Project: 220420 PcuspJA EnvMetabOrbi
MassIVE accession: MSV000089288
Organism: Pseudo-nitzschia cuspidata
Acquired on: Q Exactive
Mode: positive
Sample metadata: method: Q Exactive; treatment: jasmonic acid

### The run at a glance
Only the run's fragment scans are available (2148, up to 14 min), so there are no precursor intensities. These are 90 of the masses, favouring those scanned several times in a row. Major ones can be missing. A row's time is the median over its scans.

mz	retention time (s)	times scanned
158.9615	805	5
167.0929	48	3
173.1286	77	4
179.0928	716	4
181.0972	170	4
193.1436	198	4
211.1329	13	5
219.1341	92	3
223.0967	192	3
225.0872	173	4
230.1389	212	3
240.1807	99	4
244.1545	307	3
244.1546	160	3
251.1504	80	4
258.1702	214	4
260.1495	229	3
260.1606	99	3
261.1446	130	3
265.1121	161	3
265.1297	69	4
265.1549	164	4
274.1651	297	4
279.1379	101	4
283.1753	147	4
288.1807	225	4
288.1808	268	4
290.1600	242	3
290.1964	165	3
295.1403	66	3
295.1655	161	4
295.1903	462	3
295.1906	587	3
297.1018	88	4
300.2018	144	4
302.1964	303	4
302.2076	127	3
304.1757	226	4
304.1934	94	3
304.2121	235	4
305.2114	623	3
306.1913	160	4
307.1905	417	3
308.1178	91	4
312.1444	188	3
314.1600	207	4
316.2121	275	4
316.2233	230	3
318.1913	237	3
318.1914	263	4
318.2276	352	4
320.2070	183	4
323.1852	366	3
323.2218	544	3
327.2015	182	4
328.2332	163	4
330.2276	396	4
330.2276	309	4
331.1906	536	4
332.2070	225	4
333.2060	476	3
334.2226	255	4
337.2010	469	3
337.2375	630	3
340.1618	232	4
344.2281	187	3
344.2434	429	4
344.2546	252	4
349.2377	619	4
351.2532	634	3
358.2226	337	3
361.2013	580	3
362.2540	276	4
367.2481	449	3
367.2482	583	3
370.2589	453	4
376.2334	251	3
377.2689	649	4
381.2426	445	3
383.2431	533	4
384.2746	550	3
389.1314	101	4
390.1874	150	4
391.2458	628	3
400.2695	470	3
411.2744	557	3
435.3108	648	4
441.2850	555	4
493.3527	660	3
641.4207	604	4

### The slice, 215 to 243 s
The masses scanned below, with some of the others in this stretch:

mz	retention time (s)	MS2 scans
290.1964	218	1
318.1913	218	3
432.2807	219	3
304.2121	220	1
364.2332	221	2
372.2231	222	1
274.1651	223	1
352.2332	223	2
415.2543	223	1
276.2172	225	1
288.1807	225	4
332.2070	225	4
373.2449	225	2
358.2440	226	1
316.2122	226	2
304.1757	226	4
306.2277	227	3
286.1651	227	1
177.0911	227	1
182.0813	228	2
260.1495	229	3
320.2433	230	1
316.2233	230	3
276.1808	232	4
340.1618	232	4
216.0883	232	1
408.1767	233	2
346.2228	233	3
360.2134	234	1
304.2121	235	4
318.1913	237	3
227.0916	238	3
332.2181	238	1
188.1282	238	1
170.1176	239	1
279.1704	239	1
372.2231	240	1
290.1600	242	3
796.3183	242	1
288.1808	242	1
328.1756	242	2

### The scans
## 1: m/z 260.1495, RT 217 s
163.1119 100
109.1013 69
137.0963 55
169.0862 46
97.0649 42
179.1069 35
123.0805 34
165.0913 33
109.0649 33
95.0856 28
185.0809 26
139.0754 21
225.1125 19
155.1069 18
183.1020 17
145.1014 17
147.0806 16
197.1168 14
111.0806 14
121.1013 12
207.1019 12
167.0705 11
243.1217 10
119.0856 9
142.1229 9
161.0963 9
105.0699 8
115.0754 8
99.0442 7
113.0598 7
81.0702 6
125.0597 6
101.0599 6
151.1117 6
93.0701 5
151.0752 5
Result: Composition C12H22NO5+; not identified further. Estimated probability 1.00.
Annotated peaks:
- m/z 81.0702 C6H9+
- m/z 93.0701 C7H9+
- m/z 95.0856 C7H11+
- m/z 97.0649 C6H9O+
- m/z 99.0442 C5H7O2+
- m/z 101.0599 C5H9O2+
- m/z 105.0699 C8H9+
- m/z 109.0649 C7H9O+
- m/z 109.1013 C8H13+
- m/z 111.0806 C7H11O+
- m/z 113.0598 C6H9O2+
- m/z 115.0754 C6H11O2+
- m/z 119.0856 C9H11+
- m/z 125.0597 C7H9O2+
- m/z 139.0754 C8H11O2+
- m/z 145.1014 C11H13+
- m/z 147.0806 C10H11O+
- m/z 151.0752 C9H11O2+
- m/z 151.1117 C10H15O+
- m/z 155.1069 C9H15O2+
- m/z 161.0963 C11H13O+
- m/z 163.1119 C11H15O+
- m/z 165.0913 C10H13O2+
- m/z 167.0705 C9H11O3+
- m/z 169.0862 C9H13O3+ (loss of C3H9NO2)
- m/z 179.1069 C11H15O2+
- m/z 183.1020 C10H15O3+ (loss of C2H7NO2)
- m/z 185.0809 C9H13O4+ (loss of C3H9NO)
- m/z 197.1168 C11H17O3+ (loss of CH5NO2)
- m/z 207.1019 C12H15O3+ (loss of 2 H2O + NH3)
- m/z 225.1125 C12H17O4+ (loss of H2O + NH3)

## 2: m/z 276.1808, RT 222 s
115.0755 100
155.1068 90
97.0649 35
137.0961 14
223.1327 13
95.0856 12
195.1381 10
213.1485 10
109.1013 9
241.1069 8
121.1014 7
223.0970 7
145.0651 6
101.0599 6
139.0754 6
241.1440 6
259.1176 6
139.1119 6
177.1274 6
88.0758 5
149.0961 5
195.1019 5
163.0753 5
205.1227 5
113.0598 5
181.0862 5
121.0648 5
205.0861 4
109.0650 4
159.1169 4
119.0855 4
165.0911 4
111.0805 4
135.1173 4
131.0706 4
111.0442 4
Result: C13H26NO5+; most likely C13H22O5 as [M+NH4]+. No structure assigned. Estimated probability 0.88.
Annotated peaks:
- m/z 95.0856 C7H11+
- m/z 97.0649 C6H9O+
- m/z 101.0599 C5H9O2+
- m/z 109.0650 C7H9O+
- m/z 109.1013 C8H13+
- m/z 113.0598 C6H9O2+
- m/z 115.0755 C6H11O2+
- m/z 119.0855 C9H11+
- m/z 121.0648 C8H9O+
- m/z 139.0754 C8H11O2+
- m/z 139.1119 C9H15O+
- m/z 145.0651 C10H9O+
- m/z 149.0961 C10H13O+
- m/z 155.1068 C9H15O2+
- m/z 159.1169 C12H15+
- m/z 163.0753 C10H11O2+
- m/z 177.1274 C12H17O+
- m/z 181.0862 C10H13O3+
- m/z 195.1019 C11H15O3+
- m/z 195.1381 C12H19O2+
- m/z 205.1227 C13H17O2+
- m/z 213.1485 C12H21O3+ (loss of CH5NO2)
- m/z 223.1327 C13H19O3+ (loss of 2 H2O + NH3)
- m/z 241.1440 C13H21O4+ (loss of H2O + NH3)

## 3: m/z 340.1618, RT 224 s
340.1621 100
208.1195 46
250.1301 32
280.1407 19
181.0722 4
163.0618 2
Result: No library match. No confident formula. Mass differences fit C2H4O2 to 280.1407, C5H8O4 to 208.1195.

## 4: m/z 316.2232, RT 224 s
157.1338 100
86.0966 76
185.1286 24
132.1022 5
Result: C15H30N3O4+; most likely C15H29N3O4 as [M+H]+. No structure assigned. Estimated probability 0.97.
Structure candidates for C15H29N3O4 [M+H]+, most likely first:
- Leu-Ala-Leu, CC(C)CC(N)C(=O)NC(C)C(=O)NC(CC(C)C)C(=O)O, p=0.13
- none of these, p=0.87
Annotated peaks:
- m/z 86.0966 C5H12N+
- m/z 132.1022 C6H14NO2+
- m/z 157.1338 C8H17N2O+
- m/z 185.1286 C9H17N2O2+

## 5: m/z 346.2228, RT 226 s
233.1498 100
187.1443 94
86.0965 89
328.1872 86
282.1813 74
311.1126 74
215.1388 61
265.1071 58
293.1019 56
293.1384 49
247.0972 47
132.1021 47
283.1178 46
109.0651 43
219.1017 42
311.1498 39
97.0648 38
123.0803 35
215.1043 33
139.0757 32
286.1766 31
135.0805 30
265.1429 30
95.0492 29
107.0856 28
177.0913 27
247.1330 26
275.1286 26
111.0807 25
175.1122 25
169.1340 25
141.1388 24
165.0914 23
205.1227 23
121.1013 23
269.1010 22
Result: Composition C17H32NO6+; not identified further. This ion alone may not settle the call.

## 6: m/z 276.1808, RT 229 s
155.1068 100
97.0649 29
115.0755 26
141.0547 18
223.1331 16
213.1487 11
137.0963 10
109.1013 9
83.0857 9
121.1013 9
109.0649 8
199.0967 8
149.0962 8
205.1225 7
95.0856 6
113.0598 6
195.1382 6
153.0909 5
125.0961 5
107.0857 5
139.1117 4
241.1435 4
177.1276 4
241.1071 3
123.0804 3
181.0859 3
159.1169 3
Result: C13H26NO5+; most likely C13H22O5 as [M+NH4]+. No structure assigned. Estimated probability 0.88.
Annotated peaks:
- m/z 83.0857 C6H11+
- m/z 95.0856 C7H11+
- m/z 97.0649 C6H9O+
- m/z 107.0857 C8H11+
- m/z 109.0649 C7H9O+
- m/z 109.1013 C8H13+
- m/z 113.0598 C6H9O2+
- m/z 115.0755 C6H11O2+
- m/z 125.0961 C8H13O+
- m/z 139.1117 C9H15O+
- m/z 141.0547 C7H9O3+
- m/z 149.0962 C10H13O+
- m/z 155.1068 C9H15O2+
- m/z 195.1382 C12H19O2+
- m/z 199.0967 C10H15O4+
- m/z 205.1225 C13H17O2+
- m/z 213.1487 C12H21O3+ (loss of CH5NO2)
- m/z 223.1331 C13H19O3+ (loss of 2 H2O + NH3)

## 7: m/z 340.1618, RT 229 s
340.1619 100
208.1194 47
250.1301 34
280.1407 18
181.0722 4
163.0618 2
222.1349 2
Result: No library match. No confident formula. Mass differences fit C2H4O2 to 280.1407, C5H8O4 to 208.1194.

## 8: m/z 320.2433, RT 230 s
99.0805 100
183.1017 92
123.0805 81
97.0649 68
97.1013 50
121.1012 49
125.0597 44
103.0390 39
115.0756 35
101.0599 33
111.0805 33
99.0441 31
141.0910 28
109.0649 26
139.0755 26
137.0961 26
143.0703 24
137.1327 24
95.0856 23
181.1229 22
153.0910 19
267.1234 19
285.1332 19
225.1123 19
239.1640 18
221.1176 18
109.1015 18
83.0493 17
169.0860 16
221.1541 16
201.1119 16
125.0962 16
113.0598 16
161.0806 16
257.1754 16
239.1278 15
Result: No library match. Tentative formulas, best first: C16H34NO5+ 0.74. Assuming C16H34NO5+: assigned product ions: 257.1754 C14H25O4+, 239.1640 C14H23O3+, 221.1541 C14H21O2+, 169.0860 C9H13O3+, 161.0806 C7H13O4+, 153.0910 C9H13O2+, 143.0703 C7H11O3+, 141.0910 C8H13O2+, 139.0755 C8H11O2+, 137.1327 C10H17+, 125.0962 C8H13O+, 125.0597 C7H9O2+, 115.0756 C6H11O2+, 113.0598 C6H9O2+, 111.0805 C7H11O+, 109.1015 C8H13+, 109.0649 C7H9O+, 103.0390 C4H7O3+, 101.0599 C5H9O2+, 99.0805 C6H11O+, 99.0441 C5H7O2+, 97.1013 C7H13+, 97.0649 C6H9O+, 95.0856 C7H11+, 83.0493 C5H7O+.

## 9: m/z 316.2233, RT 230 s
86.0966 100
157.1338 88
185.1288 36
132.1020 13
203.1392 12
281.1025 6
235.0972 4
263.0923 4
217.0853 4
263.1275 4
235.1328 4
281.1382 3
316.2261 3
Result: C15H30N3O4+; most likely C15H29N3O4 as [M+H]+. No structure assigned. Estimated probability 0.97.
Structure candidates for C15H29N3O4 [M+H]+, most likely first:
- Leu-Ala-Leu, CC(C)CC(N)C(=O)NC(C)C(=O)NC(CC(C)C)C(=O)O, p=0.13
- none of these, p=0.87
Annotated peaks:
- m/z 86.0966 C5H12N+
- m/z 132.1020 C6H14NO2+
- m/z 157.1338 C8H17N2O+
- m/z 185.1288 C9H17N2O2+
- m/z 203.1392 C9H19N2O3+
- m/z 316.2261 C15H30N3O4+ (precursor)

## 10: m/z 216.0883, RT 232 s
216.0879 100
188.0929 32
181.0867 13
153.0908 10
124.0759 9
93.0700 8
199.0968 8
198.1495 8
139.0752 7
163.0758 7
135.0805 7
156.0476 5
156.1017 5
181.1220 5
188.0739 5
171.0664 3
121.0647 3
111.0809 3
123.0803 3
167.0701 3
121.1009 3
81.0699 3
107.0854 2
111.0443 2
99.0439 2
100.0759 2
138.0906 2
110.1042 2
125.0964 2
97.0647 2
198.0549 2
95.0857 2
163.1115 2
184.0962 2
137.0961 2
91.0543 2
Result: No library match. No confident formula. Mass differences fit CO to 188.0929, CH3NO to 171.0664. Low-mass fragments fit 171.0664 C9H7N4+, 156.1017 C8H14NO2+, 135.0805 C9H11O+, 125.0964 C8H13O+, 124.0759 C7H10NO+, 121.0647 C8H9O+, 111.0809 C7H11O+, 111.0443 C6H7O2+, 107.0854 C8H11+, 100.0759 C5H10NO+, 99.0439 C5H7O2+, 97.0647 C6H9O+, 95.0857 C7H11+, 93.0700 C7H9+, 81.0699 C6H9+.

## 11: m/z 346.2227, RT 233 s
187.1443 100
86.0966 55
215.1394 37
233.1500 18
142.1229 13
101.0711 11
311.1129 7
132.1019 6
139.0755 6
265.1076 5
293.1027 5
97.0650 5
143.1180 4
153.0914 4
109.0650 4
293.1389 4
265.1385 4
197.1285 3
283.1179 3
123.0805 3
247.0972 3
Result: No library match. No confident formula. Low-mass fragments fit 142.1229 C8H16NO+, 139.0755 C8H11O2+, 132.1019 C6H14NO2+, 101.0711 C4H9N2O+, 86.0966 C5H12N+.

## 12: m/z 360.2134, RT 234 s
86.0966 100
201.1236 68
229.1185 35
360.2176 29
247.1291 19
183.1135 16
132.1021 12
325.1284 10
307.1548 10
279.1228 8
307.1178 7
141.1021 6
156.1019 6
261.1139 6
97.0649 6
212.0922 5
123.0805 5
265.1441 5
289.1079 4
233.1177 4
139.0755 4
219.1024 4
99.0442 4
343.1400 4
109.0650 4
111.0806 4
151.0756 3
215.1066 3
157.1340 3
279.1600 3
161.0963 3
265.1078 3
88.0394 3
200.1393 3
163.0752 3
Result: Tentative composition C16H30N3O6+. The call may need more than this one scan. Estimated probability 0.68.
Annotated peaks:
- m/z 86.0966 C5H12N+
- m/z 97.0649 C6H9O+
- m/z 132.1021 C6H14NO2+
- m/z 139.0755 C8H11O2+
- m/z 141.1021 C7H13N2O+
- m/z 156.1019 C8H14NO2+
- m/z 183.1135 C9H15N2O2+
- m/z 201.1236 C9H17N2O3+
- m/z 212.0922 C10H14NO4+
- m/z 229.1185 C10H17N2O4+
- m/z 233.1177 C14H17O3+
- m/z 247.1291 C10H19N2O5+
- m/z 265.1441 C15H21O4+
- m/z 360.2176 C16H30N3O6+ (precursor)

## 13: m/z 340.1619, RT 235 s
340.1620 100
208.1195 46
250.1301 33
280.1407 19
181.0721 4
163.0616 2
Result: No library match. No confident formula. Mass differences fit C2H4O2 to 280.1407, C5H8O4 to 208.1195.

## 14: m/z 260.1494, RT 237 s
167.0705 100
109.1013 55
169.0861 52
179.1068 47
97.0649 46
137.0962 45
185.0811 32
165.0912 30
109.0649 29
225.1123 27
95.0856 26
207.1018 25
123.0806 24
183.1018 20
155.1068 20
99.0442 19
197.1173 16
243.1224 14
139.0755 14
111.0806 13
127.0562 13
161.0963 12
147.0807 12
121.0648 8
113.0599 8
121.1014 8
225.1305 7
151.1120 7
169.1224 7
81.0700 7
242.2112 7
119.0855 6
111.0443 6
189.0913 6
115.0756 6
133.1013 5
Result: Composition C12H22NO5+; not identified further. Estimated probability 1.00.
Annotated peaks:
- m/z 81.0700 C6H9+
- m/z 95.0856 C7H11+
- m/z 97.0649 C6H9O+
- m/z 99.0442 C5H7O2+
- m/z 109.0649 C7H9O+
- m/z 109.1013 C8H13+
- m/z 111.0443 C6H7O2+
- m/z 111.0806 C7H11O+
- m/z 113.0599 C6H9O2+
- m/z 115.0756 C6H11O2+
- m/z 119.0855 C9H11+
- m/z 121.0648 C8H9O+
- m/z 139.0755 C8H11O2+
- m/z 147.0807 C10H11O+
- m/z 151.1120 C10H15O+
- m/z 155.1068 C9H15O2+
- m/z 161.0963 C11H13O+
- m/z 165.0912 C10H13O2+
- m/z 167.0705 C9H11O3+
- m/z 169.0861 C9H13O3+ (loss of C3H9NO2)
- m/z 169.1224 C10H17O2+ (loss of C2H5NO3)
- m/z 179.1068 C11H15O2+
- m/z 183.1018 C10H15O3+ (loss of C2H7NO2)
- m/z 185.0811 C9H13O4+ (loss of C3H9NO)
- m/z 189.0913 C12H13O2+
- m/z 197.1173 C11H17O3+ (loss of CH5NO2)
- m/z 207.1018 C12H15O3+ (loss of 2 H2O + NH3)
- m/z 225.1123 C12H17O4+ (loss of H2O + NH3)
- m/z 243.1224 C12H19O5+ (loss of NH3)

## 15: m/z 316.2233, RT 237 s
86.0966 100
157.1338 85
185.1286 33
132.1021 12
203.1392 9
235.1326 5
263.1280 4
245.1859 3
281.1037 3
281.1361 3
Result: C15H30N3O4+; most likely C15H29N3O4 as [M+H]+. No structure assigned. Estimated probability 0.97.
Structure candidates for C15H29N3O4 [M+H]+, most likely first:
- Leu-Ala-Leu, CC(C)CC(N)C(=O)NC(C)C(=O)NC(CC(C)C)C(=O)O, p=0.13
- none of these, p=0.87
Annotated peaks:
- m/z 86.0966 C5H12N+
- m/z 132.1021 C6H14NO2+
- m/z 157.1338 C8H17N2O+
- m/z 185.1286 C9H17N2O2+
- m/z 203.1392 C9H19N2O3+

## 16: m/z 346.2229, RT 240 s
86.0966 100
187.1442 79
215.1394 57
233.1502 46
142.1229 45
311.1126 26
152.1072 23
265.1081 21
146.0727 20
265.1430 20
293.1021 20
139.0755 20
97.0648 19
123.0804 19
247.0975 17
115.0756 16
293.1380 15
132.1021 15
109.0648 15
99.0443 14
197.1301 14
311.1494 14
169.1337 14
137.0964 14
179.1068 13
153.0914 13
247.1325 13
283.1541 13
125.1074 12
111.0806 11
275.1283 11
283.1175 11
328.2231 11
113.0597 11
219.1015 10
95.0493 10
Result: Tentative composition C17H32NO6+. A better scan would help confirm this. Estimated probability 0.90.
Annotated peaks:
- m/z 95.0493 C6H7O+
- m/z 97.0648 C6H9O+
- m/z 99.0443 C5H7O2+
- m/z 109.0648 C7H9O+
- m/z 111.0806 C7H11O+
- m/z 113.0597 C6H9O2+
- m/z 115.0756 C6H11O2+
- m/z 139.0755 C8H11O2+
- m/z 146.0727 C10H10O+•
- m/z 152.1072 C9H14NO+
- m/z 153.0914 C9H13O2+
- m/z 179.1068 C11H15O2+
- m/z 247.1325 C15H19O3+
- m/z 265.1430 C15H21O4+
- m/z 283.1541 C15H23O5+

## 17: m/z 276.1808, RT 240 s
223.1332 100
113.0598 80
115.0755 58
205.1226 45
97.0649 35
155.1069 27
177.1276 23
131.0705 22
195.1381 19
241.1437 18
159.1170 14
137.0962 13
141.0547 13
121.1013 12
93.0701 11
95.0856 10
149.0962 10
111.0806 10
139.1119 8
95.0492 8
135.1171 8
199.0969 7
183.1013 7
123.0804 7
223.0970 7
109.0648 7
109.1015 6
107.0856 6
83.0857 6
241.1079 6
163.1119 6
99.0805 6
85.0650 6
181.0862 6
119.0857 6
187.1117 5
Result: Composition C13H26NO5+; not identified further. Estimated probability 0.94.
Annotated peaks:
- m/z 83.0857 C6H11+
- m/z 85.0650 C5H9O+
- m/z 93.0701 C7H9+
- m/z 95.0492 C6H7O+
- m/z 95.0856 C7H11+
- m/z 97.0649 C6H9O+
- m/z 99.0805 C6H11O+
- m/z 107.0856 C8H11+
- m/z 109.0648 C7H9O+
- m/z 109.1015 C8H13+
- m/z 111.0806 C7H11O+
- m/z 113.0598 C6H9O2+
- m/z 115.0755 C6H11O2+
- m/z 119.0857 C9H11+
- m/z 131.0705 C6H11O3+
- m/z 135.1171 C10H15+
- m/z 139.1119 C9H15O+
- m/z 141.0547 C7H9O3+
- m/z 149.0962 C10H13O+
- m/z 155.1069 C9H15O2+
- m/z 159.1170 C12H15+
- m/z 163.1119 C11H15O+
- m/z 177.1276 C12H17O+
- m/z 181.0862 C10H13O3+
- m/z 183.1013 C10H15O3+
- m/z 187.1117 C13H15O+
- m/z 195.1381 C12H19O2+
- m/z 199.0969 C10H15O4+
- m/z 205.1226 C13H17O2+
- m/z 223.1332 C13H19O3+ (loss of 2 H2O + NH3)
- m/z 241.1437 C13H21O4+ (loss of H2O + NH3)

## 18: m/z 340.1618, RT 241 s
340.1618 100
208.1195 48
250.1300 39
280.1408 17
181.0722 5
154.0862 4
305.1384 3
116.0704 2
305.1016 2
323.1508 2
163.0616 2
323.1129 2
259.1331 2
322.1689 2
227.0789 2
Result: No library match. No confident formula. Mass differences fit C2H4O2 to 280.1408, C5H8O4 to 208.1195. Low-mass fragments fit 154.0862 C8H12NO2+.

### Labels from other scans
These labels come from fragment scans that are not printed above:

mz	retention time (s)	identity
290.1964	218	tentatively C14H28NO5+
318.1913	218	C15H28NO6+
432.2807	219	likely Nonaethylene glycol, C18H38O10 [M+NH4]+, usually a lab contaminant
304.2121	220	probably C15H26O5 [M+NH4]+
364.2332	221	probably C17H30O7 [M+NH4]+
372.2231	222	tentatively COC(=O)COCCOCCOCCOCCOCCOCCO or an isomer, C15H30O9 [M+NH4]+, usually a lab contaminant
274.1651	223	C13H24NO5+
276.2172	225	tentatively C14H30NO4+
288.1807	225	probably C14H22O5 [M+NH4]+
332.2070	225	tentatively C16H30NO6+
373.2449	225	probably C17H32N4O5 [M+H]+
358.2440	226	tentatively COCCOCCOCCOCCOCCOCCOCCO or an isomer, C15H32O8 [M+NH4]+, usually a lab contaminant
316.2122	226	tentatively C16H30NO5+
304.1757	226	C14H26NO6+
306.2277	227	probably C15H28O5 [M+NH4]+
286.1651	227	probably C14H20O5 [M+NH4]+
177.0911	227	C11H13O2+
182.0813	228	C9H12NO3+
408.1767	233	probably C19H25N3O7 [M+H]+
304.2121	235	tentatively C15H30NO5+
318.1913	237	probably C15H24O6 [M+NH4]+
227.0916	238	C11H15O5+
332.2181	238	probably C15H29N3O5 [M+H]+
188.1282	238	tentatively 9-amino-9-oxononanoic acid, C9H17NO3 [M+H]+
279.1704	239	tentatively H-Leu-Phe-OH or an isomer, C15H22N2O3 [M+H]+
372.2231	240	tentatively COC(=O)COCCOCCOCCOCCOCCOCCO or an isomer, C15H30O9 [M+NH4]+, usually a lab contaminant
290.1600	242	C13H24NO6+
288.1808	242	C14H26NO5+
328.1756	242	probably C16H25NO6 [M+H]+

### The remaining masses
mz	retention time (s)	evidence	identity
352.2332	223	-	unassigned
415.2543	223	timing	probably [M+H]+ of the molecule that gives 432.2807 (likely Nonaethylene glycol), usually a lab contaminant
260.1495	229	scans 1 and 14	C12H22NO5+
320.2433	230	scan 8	unassigned
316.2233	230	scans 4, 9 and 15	probably C15H29N3O4 [M+H]+
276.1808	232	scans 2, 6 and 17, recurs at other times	probably C13H22O5 [M+NH4]+ (perhaps background, or a peak's tail)
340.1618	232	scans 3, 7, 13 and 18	unassigned
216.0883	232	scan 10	unassigned
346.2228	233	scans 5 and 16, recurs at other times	probably C17H32NO6+ (perhaps background, or a peak's tail)
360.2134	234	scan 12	tentatively C16H30N3O6+
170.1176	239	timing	probably [M+H-H2O]+ of the molecule that gives 188.1282 (tentatively 9-amino-9-oxononanoic acid)
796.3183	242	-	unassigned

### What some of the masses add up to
- At 219 s, 2 masses probably come from one molecule, likely Nonaethylene glycol (C18H38O10), usually a lab contaminant: 432.2807 [M+NH4]+ and 415.2543 [M+H]+.
- At 238 s, 2 masses probably come from one molecule, tentatively 9-amino-9-oxononanoic acid (C9H17NO3): 188.1282 [M+H]+ and 170.1176 [M+H-H2O]+.